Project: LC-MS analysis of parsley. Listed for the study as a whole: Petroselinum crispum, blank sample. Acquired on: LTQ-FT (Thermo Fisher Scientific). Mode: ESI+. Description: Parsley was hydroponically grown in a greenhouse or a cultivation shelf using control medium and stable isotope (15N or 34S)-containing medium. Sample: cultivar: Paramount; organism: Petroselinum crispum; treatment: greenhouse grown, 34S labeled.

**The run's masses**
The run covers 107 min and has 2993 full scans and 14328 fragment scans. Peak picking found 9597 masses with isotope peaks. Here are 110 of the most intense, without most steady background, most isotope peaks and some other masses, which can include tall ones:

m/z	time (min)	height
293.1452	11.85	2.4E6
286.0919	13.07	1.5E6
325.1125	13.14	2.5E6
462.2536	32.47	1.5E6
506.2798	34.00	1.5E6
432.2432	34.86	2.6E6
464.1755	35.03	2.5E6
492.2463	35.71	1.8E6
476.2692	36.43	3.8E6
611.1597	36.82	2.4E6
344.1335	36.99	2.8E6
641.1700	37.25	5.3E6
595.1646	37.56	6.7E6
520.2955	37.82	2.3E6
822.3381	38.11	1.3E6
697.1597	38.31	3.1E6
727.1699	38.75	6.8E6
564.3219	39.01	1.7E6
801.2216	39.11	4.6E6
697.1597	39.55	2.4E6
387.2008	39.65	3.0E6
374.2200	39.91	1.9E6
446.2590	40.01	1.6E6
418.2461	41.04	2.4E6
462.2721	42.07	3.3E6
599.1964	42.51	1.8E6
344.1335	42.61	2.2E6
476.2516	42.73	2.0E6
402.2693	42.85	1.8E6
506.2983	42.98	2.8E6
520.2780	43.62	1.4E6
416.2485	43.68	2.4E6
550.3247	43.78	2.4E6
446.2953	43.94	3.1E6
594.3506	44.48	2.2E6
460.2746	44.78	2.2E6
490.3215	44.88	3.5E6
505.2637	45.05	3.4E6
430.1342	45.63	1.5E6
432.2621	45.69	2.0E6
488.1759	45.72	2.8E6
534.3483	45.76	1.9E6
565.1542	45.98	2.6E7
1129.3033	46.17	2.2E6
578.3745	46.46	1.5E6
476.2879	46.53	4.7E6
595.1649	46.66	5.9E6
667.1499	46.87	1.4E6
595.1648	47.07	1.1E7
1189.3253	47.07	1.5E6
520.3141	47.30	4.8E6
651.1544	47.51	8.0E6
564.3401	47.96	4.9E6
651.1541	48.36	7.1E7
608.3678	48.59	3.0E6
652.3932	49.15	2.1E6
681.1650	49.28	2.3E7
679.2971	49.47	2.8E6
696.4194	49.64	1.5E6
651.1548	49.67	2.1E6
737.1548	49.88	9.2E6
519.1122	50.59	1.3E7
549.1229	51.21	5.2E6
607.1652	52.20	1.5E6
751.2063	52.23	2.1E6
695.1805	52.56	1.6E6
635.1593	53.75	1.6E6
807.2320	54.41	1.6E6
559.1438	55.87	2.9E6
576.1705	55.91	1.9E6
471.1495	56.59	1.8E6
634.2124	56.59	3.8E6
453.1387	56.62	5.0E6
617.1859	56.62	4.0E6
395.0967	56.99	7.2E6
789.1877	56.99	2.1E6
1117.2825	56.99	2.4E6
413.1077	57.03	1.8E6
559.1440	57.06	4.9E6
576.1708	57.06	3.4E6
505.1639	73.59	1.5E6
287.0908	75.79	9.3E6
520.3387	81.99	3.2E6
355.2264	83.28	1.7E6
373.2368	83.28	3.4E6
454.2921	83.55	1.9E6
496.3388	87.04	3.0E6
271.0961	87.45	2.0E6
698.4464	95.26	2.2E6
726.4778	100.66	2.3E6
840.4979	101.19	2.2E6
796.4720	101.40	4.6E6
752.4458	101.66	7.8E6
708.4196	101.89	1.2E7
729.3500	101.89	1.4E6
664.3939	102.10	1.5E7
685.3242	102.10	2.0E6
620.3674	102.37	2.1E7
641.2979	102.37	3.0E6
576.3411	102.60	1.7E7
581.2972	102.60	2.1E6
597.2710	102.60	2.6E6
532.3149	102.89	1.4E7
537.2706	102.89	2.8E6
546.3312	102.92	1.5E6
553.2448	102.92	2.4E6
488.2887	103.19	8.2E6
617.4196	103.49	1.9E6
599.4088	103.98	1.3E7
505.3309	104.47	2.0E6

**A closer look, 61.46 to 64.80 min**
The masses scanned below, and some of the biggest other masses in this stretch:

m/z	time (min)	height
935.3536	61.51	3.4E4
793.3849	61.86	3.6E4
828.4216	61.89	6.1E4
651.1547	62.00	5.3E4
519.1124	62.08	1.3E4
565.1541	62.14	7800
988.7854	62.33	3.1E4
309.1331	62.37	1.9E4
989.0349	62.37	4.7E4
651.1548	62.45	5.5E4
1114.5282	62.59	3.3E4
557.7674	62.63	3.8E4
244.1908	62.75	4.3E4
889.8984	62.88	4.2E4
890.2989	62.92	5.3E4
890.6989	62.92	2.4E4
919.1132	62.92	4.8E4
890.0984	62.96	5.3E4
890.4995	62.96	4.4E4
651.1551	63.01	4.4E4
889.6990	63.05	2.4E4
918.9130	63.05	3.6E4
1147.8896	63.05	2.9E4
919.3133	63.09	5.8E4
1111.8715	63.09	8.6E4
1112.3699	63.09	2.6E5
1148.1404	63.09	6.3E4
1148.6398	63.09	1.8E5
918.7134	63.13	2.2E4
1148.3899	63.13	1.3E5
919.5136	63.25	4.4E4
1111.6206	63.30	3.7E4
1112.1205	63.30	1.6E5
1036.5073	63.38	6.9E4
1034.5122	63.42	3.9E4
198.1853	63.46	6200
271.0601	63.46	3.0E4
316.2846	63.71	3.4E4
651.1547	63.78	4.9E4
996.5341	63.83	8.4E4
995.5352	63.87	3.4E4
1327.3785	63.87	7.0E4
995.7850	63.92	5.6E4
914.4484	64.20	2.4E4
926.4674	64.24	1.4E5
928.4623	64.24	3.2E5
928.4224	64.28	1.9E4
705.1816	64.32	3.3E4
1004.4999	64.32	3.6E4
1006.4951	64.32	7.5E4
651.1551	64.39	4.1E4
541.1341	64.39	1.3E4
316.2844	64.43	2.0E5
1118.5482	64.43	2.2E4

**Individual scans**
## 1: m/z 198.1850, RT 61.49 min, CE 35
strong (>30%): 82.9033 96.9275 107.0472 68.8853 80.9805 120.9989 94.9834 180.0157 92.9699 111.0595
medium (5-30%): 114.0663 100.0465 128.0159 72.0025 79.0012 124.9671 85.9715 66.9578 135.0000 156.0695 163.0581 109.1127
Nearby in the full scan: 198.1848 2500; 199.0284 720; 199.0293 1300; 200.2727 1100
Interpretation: Ion formula probably C12H24NO+. Much of the strong signal is not assigned to this ion.

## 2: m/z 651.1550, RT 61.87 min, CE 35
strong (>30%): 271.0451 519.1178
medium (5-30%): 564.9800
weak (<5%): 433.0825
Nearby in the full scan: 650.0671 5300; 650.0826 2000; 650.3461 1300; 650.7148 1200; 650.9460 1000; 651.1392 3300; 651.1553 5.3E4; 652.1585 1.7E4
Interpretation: Ion formula C29H31O17+; adduct and structure open. A better scan would help confirm this.
Peaks: 433.0825: C13H21O16+; 271.0451: C11H11O8+

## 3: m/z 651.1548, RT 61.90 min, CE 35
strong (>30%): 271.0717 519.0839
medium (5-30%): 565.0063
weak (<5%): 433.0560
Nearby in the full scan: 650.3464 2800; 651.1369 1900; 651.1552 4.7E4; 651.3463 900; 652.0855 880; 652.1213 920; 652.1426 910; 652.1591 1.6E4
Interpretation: Ion formula C29H31O17+; adduct and structure open. A better scan would help confirm this. Much of the strong signal is not assigned to this ion.

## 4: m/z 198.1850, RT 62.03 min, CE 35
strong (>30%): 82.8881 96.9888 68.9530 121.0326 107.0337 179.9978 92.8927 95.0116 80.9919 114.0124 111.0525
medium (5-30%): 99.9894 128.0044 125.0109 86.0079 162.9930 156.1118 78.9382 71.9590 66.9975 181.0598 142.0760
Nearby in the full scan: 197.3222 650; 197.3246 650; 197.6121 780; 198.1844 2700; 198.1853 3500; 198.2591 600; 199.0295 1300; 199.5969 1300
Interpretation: Ion formula probably C12H24NO+. Much of the strong signal is not assigned to this ion. The spectrum may be mixed.

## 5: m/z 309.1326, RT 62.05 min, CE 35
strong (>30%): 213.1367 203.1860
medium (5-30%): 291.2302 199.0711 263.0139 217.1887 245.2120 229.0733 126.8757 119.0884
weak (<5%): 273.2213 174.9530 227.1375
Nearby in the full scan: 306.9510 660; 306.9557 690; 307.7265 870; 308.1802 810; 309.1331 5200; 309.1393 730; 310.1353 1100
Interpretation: Ion formula C16H21O6+; adduct and structure open. A better scan would help confirm this. Much of the strong signal is not assigned to this ion.

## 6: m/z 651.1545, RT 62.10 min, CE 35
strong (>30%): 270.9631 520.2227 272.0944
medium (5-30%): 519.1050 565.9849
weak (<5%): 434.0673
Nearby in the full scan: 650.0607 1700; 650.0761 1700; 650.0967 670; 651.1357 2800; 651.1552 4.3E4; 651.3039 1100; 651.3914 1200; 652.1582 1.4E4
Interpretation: Ion formula C29H31O17+; adduct and structure open. A better scan would help confirm this. Much of the strong signal is not assigned to this ion.

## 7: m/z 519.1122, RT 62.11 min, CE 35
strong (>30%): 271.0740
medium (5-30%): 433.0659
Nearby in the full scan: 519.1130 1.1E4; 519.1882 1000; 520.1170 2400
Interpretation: Ion formula C24H23O13+; adduct and structure open. A better scan would help confirm this.

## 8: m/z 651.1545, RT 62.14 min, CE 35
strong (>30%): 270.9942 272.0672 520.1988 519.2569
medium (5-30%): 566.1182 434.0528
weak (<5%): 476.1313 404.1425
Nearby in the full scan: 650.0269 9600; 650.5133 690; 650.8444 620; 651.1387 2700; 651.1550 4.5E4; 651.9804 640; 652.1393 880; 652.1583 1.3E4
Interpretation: Ion formula C29H31O17+; adduct and structure open. A better scan would help confirm this.
Peaks: 272.0672: C15H12O5+•

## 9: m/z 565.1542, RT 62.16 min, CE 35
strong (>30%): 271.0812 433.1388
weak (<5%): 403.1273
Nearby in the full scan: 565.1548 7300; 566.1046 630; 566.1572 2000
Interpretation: Formula candidates: C20H30N4O13P+, score 0.12.

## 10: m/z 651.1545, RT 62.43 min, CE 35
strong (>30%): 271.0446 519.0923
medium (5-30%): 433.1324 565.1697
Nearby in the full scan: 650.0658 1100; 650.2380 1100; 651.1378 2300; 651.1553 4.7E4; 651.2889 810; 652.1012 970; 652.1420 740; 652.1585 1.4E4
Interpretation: Ion formula C29H31O17+; adduct and structure open. A better scan would help confirm this.
Peaks: 519.0923: C27H19O11+; 433.1324: C18H25O12+; 271.0446: C11H11O8+

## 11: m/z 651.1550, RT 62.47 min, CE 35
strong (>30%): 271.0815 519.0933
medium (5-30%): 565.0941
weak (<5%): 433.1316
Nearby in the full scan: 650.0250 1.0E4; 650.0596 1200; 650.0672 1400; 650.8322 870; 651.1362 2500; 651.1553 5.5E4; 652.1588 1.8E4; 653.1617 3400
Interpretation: Ion formula C29H31O17+; adduct and structure open. A better scan would help confirm this.
Peaks: 519.0933: C27H19O11+; 271.0815: C12H15O7+

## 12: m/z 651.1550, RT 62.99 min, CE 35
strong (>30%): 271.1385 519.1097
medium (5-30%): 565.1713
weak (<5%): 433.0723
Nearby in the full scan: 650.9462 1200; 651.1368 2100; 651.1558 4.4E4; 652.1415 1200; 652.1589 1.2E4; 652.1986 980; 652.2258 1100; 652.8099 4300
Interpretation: Ion formula C29H31O17+; adduct and structure open. A better scan would help confirm this.

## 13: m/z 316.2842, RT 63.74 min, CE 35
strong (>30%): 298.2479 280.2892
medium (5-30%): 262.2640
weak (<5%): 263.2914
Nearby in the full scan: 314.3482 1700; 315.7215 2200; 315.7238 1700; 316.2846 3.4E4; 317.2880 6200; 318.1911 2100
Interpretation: Ion formula probably C18H38NO3+. A better scan would help confirm this.

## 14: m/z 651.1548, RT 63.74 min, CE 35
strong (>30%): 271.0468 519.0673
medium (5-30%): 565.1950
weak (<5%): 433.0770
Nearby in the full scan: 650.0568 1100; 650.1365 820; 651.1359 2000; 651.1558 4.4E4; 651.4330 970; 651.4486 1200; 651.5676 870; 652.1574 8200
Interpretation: Ion formula C29H31O17+; adduct and structure open. A better scan would help confirm this.

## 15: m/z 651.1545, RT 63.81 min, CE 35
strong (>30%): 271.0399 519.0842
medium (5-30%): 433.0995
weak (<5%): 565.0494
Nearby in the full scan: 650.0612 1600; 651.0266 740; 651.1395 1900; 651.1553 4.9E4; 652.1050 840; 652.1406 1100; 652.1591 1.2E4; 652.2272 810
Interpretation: Ion formula C29H31O17+; adduct and structure open. A better scan would help confirm this.
Peaks: 433.0995: C17H21O13+

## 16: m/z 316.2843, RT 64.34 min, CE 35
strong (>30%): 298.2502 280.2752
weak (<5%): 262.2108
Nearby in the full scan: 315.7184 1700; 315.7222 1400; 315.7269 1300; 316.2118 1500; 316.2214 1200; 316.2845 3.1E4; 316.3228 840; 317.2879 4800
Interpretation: Ion formula probably C18H38NO3+.
Structure candidates for C18H34O3 [M+NH4]+, most likely first: FA 18:1+1O, CCCCCCCCC1OC1CCCCCCCC(=O)O (0.13); something else (0.87)

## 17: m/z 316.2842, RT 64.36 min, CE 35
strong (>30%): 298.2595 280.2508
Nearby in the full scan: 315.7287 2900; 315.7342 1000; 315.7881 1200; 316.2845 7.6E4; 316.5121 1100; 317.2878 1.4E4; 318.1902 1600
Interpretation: Ion formula probably C18H38NO3+. A better scan would help confirm this. Much of the strong signal is not assigned to this ion.

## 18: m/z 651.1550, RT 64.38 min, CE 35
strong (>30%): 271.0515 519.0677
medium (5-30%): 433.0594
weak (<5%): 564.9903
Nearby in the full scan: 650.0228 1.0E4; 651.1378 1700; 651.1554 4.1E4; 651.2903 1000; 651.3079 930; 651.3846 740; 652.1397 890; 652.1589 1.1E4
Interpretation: Ion formula C29H31O17+; adduct and structure open. A better scan would help confirm this.

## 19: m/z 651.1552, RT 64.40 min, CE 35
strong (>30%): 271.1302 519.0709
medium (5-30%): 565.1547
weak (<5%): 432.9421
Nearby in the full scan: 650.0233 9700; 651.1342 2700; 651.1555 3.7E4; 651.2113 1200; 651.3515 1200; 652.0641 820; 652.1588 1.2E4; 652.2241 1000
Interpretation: Ion formula C29H31O17+; adduct and structure open. A better scan would help confirm this.

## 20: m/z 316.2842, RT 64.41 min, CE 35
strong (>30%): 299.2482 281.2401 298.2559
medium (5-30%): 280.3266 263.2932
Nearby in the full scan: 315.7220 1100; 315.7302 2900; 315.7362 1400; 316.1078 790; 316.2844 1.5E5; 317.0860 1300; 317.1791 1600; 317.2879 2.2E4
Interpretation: Ion formula probably C18H38NO3+. A better scan would help confirm this. Much of the strong signal is not assigned to this ion.

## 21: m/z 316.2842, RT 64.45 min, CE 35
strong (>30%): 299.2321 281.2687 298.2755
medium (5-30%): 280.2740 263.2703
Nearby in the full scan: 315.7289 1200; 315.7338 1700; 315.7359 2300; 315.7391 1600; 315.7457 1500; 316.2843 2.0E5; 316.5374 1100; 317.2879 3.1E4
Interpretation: Ion formula C18H38NO3+; adduct and structure open. A better scan would help confirm this. Much of the strong signal is not assigned to this ion.

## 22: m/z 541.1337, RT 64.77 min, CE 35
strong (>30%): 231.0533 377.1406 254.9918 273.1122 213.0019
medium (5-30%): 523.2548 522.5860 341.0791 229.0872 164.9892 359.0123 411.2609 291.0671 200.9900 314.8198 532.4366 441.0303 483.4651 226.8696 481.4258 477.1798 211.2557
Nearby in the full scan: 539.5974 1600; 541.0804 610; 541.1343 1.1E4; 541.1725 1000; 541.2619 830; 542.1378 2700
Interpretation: Formula candidates: C19H31N2O12P2+, score 0.12.

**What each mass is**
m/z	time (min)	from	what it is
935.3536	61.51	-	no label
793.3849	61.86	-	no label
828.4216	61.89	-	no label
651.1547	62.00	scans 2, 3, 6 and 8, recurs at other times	probably C29H31O17+ (perhaps background, or a peak's tail)
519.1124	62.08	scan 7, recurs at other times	probably C24H23O13+ (perhaps background, or a peak's tail)
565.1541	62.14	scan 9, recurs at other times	no label (perhaps background, or a peak's tail)
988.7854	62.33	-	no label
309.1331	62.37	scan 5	probably C16H21O6+ (the spectrum may be mixed)
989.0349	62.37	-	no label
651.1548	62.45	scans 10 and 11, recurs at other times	probably C29H31O17+ (perhaps background, or a peak's tail)
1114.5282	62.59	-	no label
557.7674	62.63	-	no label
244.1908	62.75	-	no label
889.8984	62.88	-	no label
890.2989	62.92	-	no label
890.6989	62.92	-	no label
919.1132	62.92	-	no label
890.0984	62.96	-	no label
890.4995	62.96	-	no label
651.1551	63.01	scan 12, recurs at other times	probably C29H31O17+ (perhaps background, or a peak's tail)
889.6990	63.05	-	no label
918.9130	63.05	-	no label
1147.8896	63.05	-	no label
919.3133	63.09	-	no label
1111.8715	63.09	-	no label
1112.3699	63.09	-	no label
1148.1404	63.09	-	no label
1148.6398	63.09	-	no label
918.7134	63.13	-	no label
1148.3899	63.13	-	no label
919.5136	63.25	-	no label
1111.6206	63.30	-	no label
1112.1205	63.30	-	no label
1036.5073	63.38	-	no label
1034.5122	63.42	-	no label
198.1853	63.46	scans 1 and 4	tentatively C12H24NO+ (the spectrum may be mixed)
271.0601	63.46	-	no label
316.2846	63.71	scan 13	tentatively C18H38NO3+
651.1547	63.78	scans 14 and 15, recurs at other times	probably C29H31O17+ (perhaps background, or a peak's tail)
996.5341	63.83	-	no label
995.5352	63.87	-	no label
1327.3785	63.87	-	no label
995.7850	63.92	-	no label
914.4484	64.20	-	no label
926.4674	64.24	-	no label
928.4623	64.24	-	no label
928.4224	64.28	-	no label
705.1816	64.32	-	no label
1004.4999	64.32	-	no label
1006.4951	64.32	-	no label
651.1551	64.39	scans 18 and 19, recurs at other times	probably C29H31O17+ (perhaps background, or a peak's tail)
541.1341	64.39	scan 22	no label
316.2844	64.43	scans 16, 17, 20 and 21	tentatively C18H38NO3+
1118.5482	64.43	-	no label